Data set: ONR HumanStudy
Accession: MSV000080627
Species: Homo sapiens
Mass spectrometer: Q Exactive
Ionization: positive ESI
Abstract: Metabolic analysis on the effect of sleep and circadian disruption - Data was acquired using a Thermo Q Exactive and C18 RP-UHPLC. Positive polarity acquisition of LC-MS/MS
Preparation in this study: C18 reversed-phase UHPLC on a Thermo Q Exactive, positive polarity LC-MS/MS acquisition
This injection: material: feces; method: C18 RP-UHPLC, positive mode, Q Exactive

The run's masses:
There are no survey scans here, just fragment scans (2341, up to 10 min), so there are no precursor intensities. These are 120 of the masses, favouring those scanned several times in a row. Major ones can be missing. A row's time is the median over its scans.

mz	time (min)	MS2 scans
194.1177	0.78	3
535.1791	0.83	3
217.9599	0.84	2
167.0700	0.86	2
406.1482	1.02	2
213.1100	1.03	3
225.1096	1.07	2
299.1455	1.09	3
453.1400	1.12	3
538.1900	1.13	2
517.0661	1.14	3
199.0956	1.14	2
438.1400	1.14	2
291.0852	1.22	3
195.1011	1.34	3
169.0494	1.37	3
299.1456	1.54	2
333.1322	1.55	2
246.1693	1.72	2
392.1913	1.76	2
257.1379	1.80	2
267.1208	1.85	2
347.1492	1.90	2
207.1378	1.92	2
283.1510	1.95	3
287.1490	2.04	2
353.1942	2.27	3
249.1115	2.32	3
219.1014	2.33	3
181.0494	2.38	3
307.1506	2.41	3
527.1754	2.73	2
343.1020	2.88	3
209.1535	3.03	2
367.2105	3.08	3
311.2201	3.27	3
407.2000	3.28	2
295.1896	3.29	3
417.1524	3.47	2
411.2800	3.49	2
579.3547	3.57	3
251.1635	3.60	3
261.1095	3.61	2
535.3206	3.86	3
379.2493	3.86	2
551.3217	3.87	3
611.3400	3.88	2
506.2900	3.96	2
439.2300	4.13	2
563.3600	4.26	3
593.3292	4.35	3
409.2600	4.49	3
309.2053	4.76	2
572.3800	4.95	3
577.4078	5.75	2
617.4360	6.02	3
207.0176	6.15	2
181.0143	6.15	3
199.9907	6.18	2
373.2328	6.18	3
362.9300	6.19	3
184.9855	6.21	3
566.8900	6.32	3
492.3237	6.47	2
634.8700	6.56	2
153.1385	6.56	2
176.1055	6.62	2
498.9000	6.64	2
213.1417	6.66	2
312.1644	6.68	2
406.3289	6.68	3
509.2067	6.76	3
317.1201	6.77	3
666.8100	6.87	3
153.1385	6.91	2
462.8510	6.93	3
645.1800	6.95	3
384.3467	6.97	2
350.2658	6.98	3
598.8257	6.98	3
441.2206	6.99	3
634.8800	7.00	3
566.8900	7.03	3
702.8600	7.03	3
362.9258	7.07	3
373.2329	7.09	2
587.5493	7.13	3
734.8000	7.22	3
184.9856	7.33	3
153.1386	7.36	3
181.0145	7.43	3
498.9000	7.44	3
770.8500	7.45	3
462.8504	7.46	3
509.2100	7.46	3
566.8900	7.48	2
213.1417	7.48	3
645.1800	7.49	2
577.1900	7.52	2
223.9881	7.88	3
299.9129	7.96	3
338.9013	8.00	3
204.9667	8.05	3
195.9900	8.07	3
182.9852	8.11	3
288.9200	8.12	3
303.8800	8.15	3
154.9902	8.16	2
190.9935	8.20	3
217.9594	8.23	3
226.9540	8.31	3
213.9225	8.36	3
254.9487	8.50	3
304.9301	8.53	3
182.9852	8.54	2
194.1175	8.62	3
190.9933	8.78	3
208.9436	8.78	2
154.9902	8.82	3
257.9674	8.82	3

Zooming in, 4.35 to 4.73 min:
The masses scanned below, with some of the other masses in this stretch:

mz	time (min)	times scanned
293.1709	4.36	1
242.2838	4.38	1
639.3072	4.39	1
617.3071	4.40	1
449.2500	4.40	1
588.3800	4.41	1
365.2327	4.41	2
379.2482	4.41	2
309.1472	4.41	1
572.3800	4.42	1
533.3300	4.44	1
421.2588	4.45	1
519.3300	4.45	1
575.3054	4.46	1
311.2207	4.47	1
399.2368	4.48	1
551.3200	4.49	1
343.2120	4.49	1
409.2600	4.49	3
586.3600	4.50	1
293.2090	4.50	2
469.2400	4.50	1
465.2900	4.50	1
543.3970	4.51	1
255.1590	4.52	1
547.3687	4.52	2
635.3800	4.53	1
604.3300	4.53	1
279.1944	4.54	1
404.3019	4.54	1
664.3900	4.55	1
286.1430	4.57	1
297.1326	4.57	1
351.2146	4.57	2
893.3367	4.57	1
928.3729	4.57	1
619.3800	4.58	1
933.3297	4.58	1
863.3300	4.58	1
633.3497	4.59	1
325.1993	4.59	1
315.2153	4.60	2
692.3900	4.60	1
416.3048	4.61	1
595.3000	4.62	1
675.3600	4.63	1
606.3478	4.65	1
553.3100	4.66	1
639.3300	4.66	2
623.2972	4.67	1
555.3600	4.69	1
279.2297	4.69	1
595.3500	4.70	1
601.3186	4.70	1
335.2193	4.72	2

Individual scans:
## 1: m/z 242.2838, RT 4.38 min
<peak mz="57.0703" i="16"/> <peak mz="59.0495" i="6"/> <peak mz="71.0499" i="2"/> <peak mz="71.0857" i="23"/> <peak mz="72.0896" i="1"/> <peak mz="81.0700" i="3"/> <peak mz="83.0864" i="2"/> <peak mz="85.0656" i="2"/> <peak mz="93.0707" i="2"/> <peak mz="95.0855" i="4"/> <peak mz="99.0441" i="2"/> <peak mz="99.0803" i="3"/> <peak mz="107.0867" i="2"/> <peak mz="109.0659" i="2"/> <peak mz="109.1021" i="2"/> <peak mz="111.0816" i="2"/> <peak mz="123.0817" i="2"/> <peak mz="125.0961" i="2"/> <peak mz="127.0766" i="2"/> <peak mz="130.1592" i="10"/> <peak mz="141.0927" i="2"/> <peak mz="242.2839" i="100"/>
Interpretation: Composition C16H36N+; not identified further.
Fragment ions: 57.0703 C4H9+; 71.0857 C5H11+; 83.0864 C6H11+; 130.1592 C8H20N+; 242.2839 C16H36N+ precursor

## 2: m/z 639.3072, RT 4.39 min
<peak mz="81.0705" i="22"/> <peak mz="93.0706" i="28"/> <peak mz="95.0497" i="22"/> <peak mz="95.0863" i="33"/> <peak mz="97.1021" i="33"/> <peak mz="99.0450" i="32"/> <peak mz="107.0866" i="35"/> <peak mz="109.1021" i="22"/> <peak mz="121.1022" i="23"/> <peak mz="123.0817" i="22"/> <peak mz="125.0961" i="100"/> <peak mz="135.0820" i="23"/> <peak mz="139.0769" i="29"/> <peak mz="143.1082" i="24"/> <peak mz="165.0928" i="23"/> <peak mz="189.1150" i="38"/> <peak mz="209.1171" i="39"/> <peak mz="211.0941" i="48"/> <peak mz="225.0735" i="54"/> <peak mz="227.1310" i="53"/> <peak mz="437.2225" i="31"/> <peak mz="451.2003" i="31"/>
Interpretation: Low-mass fragments fit 109.1021 C8H13+, 107.0866 C8H11+, 99.0450 C5H7O2+, 97.1021 C7H13+, 95.0863 C7H11+, 93.0706 C7H9+, 81.0705 C6H9+.

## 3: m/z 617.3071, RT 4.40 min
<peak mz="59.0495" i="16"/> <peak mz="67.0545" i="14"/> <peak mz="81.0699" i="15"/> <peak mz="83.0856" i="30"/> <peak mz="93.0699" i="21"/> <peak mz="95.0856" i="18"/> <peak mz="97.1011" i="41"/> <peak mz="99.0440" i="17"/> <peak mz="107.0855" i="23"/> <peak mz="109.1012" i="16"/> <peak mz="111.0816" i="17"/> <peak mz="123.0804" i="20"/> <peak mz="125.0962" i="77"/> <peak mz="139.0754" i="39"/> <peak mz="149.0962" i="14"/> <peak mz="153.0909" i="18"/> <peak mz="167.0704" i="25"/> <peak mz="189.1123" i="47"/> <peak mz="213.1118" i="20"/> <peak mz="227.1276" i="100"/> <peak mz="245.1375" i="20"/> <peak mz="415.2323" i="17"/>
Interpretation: Low-mass fragments fit 111.0816 C7H11O+, 109.1012 C8H13+, 107.0855 C8H11+, 97.1011 C7H13+, 95.0856 C7H11+, 93.0699 C7H9+, 83.0856 C6H11+, 81.0699 C6H9+, 67.0545 C5H7+, 59.0495 C3H7O+.

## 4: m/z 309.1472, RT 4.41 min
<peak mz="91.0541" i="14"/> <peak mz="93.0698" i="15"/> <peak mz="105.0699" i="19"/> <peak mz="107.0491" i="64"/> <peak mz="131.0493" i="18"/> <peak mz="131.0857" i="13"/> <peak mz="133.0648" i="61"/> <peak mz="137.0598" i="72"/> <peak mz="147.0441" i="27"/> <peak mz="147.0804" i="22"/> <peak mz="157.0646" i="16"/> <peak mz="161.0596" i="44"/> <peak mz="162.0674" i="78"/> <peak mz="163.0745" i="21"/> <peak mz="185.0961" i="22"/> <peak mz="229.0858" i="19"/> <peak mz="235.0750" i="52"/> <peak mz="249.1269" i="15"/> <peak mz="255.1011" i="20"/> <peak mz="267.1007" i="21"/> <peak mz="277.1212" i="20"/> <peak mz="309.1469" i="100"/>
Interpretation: Composition C20H21O3+; not identified further.
Fragment ions: 91.0541 C7H7+; 93.0698 C7H9+; 105.0699 C8H9+; 107.0491 C7H7O+; 131.0493 C9H7O+; 131.0857 C10H11+; 133.0648 C9H9O+; 137.0598 C8H9O2+; 147.0441 C9H7O2+; 147.0804 C10H11O+; 157.0646 C11H9O+; 161.0596 C10H9O2+; 163.0745 C10H11O2+; 185.0961 C13H13O+; 229.0858 C14H13O3+ loss of C6H8; 235.0750 C16H11O2+ loss of C4H10O; 249.1269 C18H17O+ loss of C2H4O2; 255.1011 C16H15O3+ loss of C4H6; 267.1007 C17H15O3+ loss of C3H6; 277.1212 C19H17O2+ loss of CH4O; 309.1469 C20H21O3+ precursor

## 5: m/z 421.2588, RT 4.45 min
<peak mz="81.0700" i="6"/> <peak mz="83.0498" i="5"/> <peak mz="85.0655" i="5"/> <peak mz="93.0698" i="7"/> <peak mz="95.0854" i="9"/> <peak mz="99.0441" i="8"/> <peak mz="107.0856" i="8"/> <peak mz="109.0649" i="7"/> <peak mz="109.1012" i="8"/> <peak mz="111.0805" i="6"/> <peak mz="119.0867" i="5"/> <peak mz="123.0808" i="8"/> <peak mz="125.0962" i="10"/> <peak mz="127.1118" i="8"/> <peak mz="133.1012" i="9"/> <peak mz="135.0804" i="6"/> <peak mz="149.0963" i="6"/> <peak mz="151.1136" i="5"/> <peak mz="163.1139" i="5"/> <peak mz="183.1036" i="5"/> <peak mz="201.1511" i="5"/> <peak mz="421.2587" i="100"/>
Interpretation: Best ion formula, uncertain: C24H37O6+. This ion alone may not settle the call.
Fragment ions: 81.0700 C6H9+; 83.0498 C5H7O+; 85.0655 C5H9O+; 93.0698 C7H9+; 95.0854 C7H11+; 99.0441 C5H7O2+; 107.0856 C8H11+; 109.0649 C7H9O+; 109.1012 C8H13+; 111.0805 C7H11O+; 119.0867 C9H11+; 127.1118 C8H15O+; 133.1012 C10H13+; 421.2587 C24H37O6+ precursor

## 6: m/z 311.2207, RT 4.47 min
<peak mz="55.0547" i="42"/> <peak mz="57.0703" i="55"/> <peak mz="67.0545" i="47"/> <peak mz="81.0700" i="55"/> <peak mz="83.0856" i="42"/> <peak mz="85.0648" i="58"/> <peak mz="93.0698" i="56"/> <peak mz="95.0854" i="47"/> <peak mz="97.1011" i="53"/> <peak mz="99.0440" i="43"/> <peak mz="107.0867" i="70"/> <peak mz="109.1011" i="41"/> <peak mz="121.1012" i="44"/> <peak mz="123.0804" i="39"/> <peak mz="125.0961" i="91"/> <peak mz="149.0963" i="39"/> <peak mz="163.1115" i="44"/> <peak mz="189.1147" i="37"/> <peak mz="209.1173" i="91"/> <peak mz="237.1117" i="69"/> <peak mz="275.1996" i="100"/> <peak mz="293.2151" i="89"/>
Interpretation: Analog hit: FA 18:2;O | [M+H]+ | delta +13.9793 | +O -H2. (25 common, 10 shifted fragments) Likely C18H30O4, observed as [M+H]+. Treat the relationship as a lead only.
Fragment ions: 55.0547 C4H7+; 57.0703 C4H9+; 67.0545 C5H7+; 81.0700 C6H9+; 83.0856 C6H11+; 85.0648 C5H9O+; 93.0698 C7H9+; 95.0854 C7H11+; 97.1011 C7H13+; 99.0440 C5H7O2+; 107.0867 C8H11+; 109.1011 C8H13+; 163.1115 C11H15O+; 275.1996 C18H27O2+ loss of 2 H2O

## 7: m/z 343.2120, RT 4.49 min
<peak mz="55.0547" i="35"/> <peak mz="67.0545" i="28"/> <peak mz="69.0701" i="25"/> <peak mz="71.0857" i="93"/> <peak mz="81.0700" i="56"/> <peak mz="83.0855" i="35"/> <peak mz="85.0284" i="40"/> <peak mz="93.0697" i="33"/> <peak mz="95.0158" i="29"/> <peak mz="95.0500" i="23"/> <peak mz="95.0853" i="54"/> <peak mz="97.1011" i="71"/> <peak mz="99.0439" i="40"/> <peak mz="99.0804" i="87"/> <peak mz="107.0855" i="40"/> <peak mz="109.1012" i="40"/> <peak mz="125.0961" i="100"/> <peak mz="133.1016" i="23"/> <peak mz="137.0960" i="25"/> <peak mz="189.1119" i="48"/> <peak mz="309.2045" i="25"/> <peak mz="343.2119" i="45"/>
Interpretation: Best ion formula, uncertain: C18H31O6+. A better scan would help confirm this.
Fragment ions: 55.0547 C4H7+; 67.0545 C5H7+; 69.0701 C5H9+; 71.0857 C5H11+; 81.0700 C6H9+; 83.0855 C6H11+; 85.0284 C4H5O2+; 93.0697 C7H9+; 95.0500 C6H7O+; 95.0853 C7H11+; 97.1011 C7H13+; 99.0439 C5H7O2+; 99.0804 C6H11O+; 107.0855 C8H11+; 109.1012 C8H13+; 133.1016 C10H13+; 137.0960 C9H13O+; 189.1119 C9H17O4+; 343.2119 C18H31O6+ precursor

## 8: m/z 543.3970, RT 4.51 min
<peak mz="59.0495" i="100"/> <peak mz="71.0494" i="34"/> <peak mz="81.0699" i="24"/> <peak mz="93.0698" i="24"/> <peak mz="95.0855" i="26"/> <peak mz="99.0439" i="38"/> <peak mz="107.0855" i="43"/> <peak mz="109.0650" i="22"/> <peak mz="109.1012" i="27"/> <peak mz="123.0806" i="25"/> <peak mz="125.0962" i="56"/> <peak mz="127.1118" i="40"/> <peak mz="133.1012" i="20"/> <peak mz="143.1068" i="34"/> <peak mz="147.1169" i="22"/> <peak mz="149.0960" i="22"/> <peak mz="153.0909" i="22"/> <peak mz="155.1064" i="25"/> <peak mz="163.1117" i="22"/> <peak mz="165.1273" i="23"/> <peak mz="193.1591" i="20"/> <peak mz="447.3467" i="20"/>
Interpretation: Low-mass fragments fit 147.1169 C11H15+, 133.1012 C10H13+, 109.1012 C8H13+, 107.0855 C8H11+, 95.0855 C7H11+, 93.0698 C7H9+, 81.0699 C6H9+, 59.0495 C3H7O+.

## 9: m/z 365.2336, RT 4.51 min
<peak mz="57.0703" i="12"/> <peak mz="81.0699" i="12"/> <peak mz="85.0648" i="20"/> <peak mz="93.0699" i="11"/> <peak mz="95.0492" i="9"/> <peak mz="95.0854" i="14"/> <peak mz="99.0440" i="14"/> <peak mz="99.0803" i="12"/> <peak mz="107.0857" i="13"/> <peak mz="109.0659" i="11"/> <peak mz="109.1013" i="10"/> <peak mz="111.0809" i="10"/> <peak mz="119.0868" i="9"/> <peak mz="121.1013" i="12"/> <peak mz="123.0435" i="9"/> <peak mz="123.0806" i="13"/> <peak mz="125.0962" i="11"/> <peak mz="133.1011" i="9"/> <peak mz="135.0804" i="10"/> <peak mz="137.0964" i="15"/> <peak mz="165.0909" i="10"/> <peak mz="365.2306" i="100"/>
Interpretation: Composition C21H33O5+; not identified further.
Fragment ions: 57.0703 C4H9+; 81.0699 C6H9+; 85.0648 C5H9O+; 93.0699 C7H9+; 95.0492 C6H7O+; 95.0854 C7H11+; 99.0440 C5H7O2+; 99.0803 C6H11O+; 107.0857 C8H11+; 109.0659 C7H9O+; 109.1013 C8H13+; 111.0809 C7H11O+; 119.0868 C9H11+; 123.0435 C7H7O2+; 133.1011 C10H13+; 137.0964 C9H13O+; 165.0909 C10H13O2+; 365.2306 C21H33O5+ precursor

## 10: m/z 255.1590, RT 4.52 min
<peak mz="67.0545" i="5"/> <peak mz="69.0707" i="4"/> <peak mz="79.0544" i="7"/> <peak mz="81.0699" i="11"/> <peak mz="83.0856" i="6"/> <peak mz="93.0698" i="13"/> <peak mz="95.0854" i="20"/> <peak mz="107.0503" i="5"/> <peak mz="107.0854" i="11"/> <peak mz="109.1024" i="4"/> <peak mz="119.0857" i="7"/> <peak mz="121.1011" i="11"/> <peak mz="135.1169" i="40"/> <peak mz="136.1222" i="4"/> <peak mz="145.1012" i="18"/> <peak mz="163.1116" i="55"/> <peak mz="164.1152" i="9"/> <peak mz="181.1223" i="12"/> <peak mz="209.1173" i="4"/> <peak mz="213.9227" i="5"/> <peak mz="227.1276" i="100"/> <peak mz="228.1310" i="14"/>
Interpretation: Likely formula C14H22O4 ([M+H]+, ion C14H23O4+).
Fragment ions: 67.0545 C5H7+; 79.0544 C6H7+; 81.0699 C6H9+; 83.0856 C6H11+; 93.0698 C7H9+; 95.0854 C7H11+; 107.0503 C7H7O+; 107.0854 C8H11+; 109.1024 C8H13+; 119.0857 C9H11+; 135.1169 C10H15+; 145.1012 C11H13+; 163.1116 C11H15O+ loss of C3H8O3; 181.1223 C11H17O2+ loss of C3H6O2; 209.1173 C12H17O3+ loss of C2H6O; 227.1276 C12H19O4+ loss of C2H4

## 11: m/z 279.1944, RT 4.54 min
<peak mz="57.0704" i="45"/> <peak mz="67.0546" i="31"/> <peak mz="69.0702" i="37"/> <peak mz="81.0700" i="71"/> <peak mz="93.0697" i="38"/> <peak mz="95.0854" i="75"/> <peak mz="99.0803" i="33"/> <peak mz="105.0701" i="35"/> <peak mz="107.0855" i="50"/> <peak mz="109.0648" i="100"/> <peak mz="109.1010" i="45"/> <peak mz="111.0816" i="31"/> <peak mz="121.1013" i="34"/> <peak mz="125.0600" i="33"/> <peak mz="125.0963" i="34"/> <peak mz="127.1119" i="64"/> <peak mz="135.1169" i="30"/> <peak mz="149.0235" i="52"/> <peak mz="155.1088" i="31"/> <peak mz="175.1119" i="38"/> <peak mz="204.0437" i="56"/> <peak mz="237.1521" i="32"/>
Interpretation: Composition C17H27O3+; not identified further.
Fragment ions: 57.0704 C4H9+; 67.0546 C5H7+; 69.0702 C5H9+; 81.0700 C6H9+; 93.0697 C7H9+; 95.0854 C7H11+; 99.0803 C6H11O+; 105.0701 C8H9+; 107.0855 C8H11+; 109.0648 C7H9O+; 109.1010 C8H13+; 111.0816 C7H11O+; 125.0600 C7H9O2+; 127.1119 C8H15O+; 135.1169 C10H15+; 175.1119 C12H15O+

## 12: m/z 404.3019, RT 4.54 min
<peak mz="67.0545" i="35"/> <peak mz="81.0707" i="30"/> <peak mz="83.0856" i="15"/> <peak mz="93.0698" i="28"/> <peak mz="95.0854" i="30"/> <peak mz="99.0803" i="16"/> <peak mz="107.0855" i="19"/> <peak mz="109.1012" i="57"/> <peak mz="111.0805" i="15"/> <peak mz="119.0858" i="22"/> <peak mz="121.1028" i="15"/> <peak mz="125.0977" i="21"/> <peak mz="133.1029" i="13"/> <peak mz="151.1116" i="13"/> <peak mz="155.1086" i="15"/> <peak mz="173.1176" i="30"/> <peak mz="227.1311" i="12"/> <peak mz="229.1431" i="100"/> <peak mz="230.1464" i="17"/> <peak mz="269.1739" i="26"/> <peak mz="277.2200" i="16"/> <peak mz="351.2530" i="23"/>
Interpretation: Likely formula C21H38O6 ([M+NH4]+, ion C21H42NO6+).
Fragment ions: 67.0545 C5H7+; 81.0707 C6H9+; 83.0856 C6H11+; 93.0698 C7H9+; 95.0854 C7H11+; 99.0803 C6H11O+; 107.0855 C8H11+; 109.1012 C8H13+; 111.0805 C7H11O+; 119.0858 C9H11+; 151.1116 C10H15O+; 173.1176 C9H17O3+; 229.1431 C12H21O4+; 351.2530 C21H35O4+ loss of 2 H2O + NH3

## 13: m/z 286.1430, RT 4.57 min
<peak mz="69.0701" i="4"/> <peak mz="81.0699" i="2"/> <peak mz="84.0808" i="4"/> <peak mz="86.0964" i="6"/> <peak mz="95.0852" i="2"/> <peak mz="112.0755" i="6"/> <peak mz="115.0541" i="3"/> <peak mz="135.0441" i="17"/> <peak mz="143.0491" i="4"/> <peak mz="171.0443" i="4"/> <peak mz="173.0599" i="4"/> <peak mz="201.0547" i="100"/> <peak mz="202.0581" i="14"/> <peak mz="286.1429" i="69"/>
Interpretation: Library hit: Piperine; C17H19NO3; [M+H]+; O=C(C=CC=Cc1ccc2c(c1)OCO2)N1CCCCC1.
Fragment ions: 69.0701 C5H9+; 84.0808 C5H10N+ tetrahydropyridinium (piperidine type); 86.0964 C5H12N+ from *N1CCCCC1; 112.0755 C6H10NO+ from *C(=O)N1CCCCC1; 115.0541 C9H7+; 135.0441 C8H7O2+; 143.0491 C10H7O+; 171.0443 C11H7O2+; 173.0599 C11H9O2+ from *C=CC=Cc1ccc2c(c1)OCO2; 201.0547 C12H9O3+ from *C(=O)C=CC=Cc1ccc2c(c1)OCO2; 286.1429 C17H20NO3+ precursor

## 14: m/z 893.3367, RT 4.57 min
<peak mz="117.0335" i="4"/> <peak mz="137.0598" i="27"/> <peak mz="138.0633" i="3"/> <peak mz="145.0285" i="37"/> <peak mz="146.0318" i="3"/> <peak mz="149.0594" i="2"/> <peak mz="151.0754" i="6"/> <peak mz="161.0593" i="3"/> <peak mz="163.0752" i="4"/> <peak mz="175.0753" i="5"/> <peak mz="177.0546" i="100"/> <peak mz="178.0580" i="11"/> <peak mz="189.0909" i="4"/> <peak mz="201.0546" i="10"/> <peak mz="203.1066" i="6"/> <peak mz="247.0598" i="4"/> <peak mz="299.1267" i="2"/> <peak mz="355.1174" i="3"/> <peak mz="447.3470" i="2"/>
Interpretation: Composition C50H53O15+; not identified further.
Fragment ions: 137.0598 C8H9O2+; 145.0285 C9H5O2+; 151.0754 C9H11O2+; 163.0752 C10H11O2+; 175.0753 C11H11O2+; 177.0546 C10H9O3+; 201.0546 C12H9O3+; 203.1066 C13H15O2+; 247.0598 C13H11O5+

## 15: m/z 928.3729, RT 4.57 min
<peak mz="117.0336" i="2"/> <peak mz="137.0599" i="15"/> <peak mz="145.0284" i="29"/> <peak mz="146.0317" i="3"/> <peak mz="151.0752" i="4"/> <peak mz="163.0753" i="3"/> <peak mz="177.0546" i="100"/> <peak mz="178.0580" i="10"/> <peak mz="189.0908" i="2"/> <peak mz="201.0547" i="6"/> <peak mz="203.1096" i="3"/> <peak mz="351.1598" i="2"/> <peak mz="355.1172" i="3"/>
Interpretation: Likely formula C50H54O16 ([M+NH4]+, ion C50H58NO16+).
Fragment ions: 137.0599 C8H9O2+; 145.0284 C9H5O2+; 177.0546 C10H9O3+; 201.0547 C12H9O3+

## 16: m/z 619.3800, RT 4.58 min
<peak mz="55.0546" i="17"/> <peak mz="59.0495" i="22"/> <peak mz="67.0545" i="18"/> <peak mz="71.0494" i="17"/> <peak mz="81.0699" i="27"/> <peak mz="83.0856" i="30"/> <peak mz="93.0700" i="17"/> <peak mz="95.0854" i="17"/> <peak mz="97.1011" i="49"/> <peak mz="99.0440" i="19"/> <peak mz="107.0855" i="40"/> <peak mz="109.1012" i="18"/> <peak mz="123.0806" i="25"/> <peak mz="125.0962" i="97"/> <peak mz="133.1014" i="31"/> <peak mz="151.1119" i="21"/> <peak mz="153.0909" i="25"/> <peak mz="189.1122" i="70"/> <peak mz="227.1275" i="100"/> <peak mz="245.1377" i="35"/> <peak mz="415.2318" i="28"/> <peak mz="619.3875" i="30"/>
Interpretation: Composition C30H55N2O11+; not identified further. This ion alone may not settle the call.
Fragment ions: 55.0546 C4H7+; 59.0495 C3H7O+; 67.0545 C5H7+; 71.0494 C4H7O+; 81.0699 C6H9+; 83.0856 C6H11+; 93.0700 C7H9+; 95.0854 C7H11+; 97.1011 C7H13+; 99.0440 C5H7O2+; 107.0855 C8H11+; 109.1012 C8H13+; 133.1014 C10H13+; 151.1119 C10H15O+; 153.0909 C9H13O2+; 189.1122 C9H17O4+; 227.1275 C12H19O4+; 245.1377 C12H21O5+

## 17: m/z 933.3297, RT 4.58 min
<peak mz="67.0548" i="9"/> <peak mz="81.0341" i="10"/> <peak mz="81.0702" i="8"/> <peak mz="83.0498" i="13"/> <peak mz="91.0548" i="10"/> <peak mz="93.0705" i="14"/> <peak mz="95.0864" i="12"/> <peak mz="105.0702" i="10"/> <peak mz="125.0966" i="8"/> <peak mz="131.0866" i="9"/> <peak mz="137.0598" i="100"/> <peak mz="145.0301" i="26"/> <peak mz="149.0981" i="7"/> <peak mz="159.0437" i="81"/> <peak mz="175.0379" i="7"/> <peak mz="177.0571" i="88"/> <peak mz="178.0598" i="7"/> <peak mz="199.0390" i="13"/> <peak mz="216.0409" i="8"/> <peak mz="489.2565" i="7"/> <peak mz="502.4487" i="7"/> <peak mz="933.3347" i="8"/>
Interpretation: Elutes with scan 15, and the two masses fit one molecule, C50H54O16, as [M+NH4]+ there and [M+Na]+ here. The ion is then C50H54NaO16+.
Fragment ions: 67.0548 C5H7+; 81.0341 C5H5O+; 81.0702 C6H9+; 83.0498 C5H7O+; 91.0548 C7H7+; 93.0705 C7H9+; 95.0864 C7H11+; 105.0702 C8H9+; 131.0866 C10H11+; 137.0598 C8H9O2+; 159.0437 C10H7O2+; 199.0390 C12H7O3+; 933.3347 C50H54NaO16+ precursor

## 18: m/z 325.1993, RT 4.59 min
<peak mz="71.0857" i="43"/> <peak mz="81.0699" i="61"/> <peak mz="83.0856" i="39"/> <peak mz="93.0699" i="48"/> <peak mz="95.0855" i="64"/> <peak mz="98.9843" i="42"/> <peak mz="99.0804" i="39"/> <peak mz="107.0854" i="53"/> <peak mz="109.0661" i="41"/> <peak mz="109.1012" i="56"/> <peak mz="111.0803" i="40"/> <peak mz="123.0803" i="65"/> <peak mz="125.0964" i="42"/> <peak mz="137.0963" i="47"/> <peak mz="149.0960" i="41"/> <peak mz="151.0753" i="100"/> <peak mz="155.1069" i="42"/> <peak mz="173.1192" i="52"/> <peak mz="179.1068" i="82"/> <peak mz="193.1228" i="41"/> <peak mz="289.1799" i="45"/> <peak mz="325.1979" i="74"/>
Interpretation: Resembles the [M+H-H2O]+ spectrum of FA 18:3;O2 (m/z 293.2111); the precursor differs by +O2. (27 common, 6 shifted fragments) That gives C18H29O5+. The link is tentative.
Fragment ions: 81.0699 C6H9+; 83.0856 C6H11+; 93.0699 C7H9+; 95.0855 C7H11+; 107.0854 C8H11+; 109.0661 C7H9O+; 109.1012 C8H13+; 111.0803 C7H11O+; 137.0963 C9H13O+; 151.0753 C9H11O2+; 155.1069 C9H15O2+; 179.1068 C11H15O2+; 325.1979 C18H29O5+ precursor

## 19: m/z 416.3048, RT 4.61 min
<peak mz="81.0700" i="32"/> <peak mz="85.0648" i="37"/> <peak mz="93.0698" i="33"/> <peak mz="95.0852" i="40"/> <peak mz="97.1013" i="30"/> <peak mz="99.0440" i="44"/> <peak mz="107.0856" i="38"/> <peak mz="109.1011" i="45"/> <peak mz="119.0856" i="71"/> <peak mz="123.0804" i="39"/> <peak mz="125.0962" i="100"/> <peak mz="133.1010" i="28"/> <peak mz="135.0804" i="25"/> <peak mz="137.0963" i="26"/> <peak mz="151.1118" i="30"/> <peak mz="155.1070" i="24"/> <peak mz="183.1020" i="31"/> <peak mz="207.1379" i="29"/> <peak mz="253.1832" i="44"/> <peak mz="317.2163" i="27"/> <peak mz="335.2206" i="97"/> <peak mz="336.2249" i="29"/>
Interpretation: Low-mass fragments fit 119.0856 C9H11+, 109.1011 C8H13+, 107.0856 C8H11+, 97.1013 C7H13+, 93.0698 C7H9+, 81.0700 C6H9+.

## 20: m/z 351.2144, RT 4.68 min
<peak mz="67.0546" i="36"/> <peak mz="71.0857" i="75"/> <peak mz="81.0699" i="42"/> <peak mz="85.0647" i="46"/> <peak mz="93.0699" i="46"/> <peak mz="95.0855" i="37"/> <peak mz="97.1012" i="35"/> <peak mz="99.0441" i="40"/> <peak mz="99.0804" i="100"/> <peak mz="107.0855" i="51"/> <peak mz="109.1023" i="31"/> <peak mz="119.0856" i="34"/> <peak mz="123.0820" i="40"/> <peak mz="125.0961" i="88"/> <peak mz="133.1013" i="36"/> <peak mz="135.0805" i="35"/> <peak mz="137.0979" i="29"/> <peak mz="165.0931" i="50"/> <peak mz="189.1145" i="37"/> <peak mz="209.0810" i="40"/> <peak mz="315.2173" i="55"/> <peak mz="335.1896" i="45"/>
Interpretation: Best ion formula, uncertain: C20H31O5+. A better scan would help confirm this.
Fragment ions: 67.0546 C5H7+; 71.0857 C5H11+; 81.0699 C6H9+; 85.0647 C5H9O+; 93.0699 C7H9+; 95.0855 C7H11+; 97.1012 C7H13+; 99.0441 C5H7O2+; 99.0804 C6H11O+; 107.0855 C8H11+; 109.1023 C8H13+; 119.0856 C9H11+; 133.1013 C10H13+; 209.0810 C11H13O4+

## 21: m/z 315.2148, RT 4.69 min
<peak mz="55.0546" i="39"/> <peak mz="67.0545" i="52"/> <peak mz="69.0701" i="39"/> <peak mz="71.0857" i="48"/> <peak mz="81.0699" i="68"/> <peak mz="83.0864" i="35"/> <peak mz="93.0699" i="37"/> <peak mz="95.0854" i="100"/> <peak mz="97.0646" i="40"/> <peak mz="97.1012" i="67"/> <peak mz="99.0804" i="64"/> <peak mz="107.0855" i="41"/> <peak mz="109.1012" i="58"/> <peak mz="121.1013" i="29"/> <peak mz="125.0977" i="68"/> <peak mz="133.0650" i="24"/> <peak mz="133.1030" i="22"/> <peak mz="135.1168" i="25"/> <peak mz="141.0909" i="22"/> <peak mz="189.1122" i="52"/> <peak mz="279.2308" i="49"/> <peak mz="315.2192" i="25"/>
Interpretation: Likely formula C17H30O5 ([M+H]+, ion C17H31O5+).
Fragment ions: 55.0546 C4H7+; 67.0545 C5H7+; 69.0701 C5H9+; 71.0857 C5H11+; 81.0699 C6H9+; 83.0864 C6H11+; 93.0699 C7H9+; 95.0854 C7H11+; 97.0646 C6H9O+; 97.1012 C7H13+; 99.0804 C6H11O+; 107.0855 C8H11+; 109.1012 C8H13+; 133.0650 C9H9O+; 135.1168 C10H15+; 141.0909 C8H13O2+; 189.1122 C9H17O4+; 315.2192 C17H31O5+ precursor

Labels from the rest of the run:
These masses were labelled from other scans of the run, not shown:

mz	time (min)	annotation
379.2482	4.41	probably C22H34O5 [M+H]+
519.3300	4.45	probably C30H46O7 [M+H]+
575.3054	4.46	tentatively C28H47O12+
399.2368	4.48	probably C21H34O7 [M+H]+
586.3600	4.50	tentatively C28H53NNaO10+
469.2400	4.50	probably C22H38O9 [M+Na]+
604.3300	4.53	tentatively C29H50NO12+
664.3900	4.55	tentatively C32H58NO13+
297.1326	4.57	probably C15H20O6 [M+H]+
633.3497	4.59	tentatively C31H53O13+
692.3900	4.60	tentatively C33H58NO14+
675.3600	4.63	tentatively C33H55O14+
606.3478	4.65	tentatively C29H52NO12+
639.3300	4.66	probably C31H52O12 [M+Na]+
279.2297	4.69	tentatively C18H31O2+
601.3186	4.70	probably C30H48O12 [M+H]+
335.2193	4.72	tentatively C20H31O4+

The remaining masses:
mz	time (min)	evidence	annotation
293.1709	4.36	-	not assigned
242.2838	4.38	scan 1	C16H36N+
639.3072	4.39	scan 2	not assigned
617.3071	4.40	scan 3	not assigned
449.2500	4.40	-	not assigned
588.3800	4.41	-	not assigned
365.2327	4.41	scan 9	C21H33O5+
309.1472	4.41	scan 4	C20H21O3+
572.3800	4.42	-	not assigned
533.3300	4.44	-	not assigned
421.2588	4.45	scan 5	tentatively C24H37O6+
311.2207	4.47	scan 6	probably C18H30O4 [M+H]+
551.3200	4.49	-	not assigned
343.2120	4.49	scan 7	tentatively C18H31O6+
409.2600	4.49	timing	probably [M+Na]+ of the molecule that gives 404.3019 (C21H38O6)
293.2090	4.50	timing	probably [M+H-H2O]+ of the molecule that gives 311.2207 (C18H30O4)
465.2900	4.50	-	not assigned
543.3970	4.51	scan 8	not assigned
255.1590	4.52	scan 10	probably C14H22O4 [M+H]+
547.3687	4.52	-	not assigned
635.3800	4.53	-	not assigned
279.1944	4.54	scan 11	C17H27O3+
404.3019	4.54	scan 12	probably C21H38O6 [M+NH4]+
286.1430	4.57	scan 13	putatively Piperine, C17H19NO3 [M+H]+
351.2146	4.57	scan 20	tentatively C20H31O5+
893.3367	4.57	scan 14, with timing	probably [M+H-H2O]+ of the molecule that gives 928.3729 (C50H54O16)
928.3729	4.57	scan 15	probably C50H54O16 [M+NH4]+
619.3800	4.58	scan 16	probably C30H55N2O11+
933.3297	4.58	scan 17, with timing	probably [M+Na]+ of the molecule that gives 928.3729 (C50H54O16)
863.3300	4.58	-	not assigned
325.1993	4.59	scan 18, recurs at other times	C18H29O5+ (perhaps background, or a peak's tail)
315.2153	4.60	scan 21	probably C17H30O5 [M+H]+
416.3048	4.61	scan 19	not assigned
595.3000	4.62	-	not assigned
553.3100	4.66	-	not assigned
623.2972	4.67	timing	probably [M+Na]+ of the molecule that gives 601.3186 (C30H48O12)
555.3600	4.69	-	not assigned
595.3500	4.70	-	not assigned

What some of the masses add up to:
- At 4.47 min, 2 masses probably come from one molecule, C18H30O4: 311.2207 [M+H]+ and 293.2090 [M+H-H2O]+.
- At 4.54 min, 2 masses probably come from one molecule, C21H38O6: 404.3019 [M+NH4]+ and 409.2600 [M+Na]+.
- At 4.57 min, 3 masses probably come from one molecule, C50H54O16: 928.3729 [M+NH4]+, 933.3297 [M+Na]+ and 893.3367 [M+H-H2O]+.
- At 4.70 min, 2 masses probably come from one molecule, C30H48O12: 601.3186 [M+H]+ and 623.2972 [M+Na]+.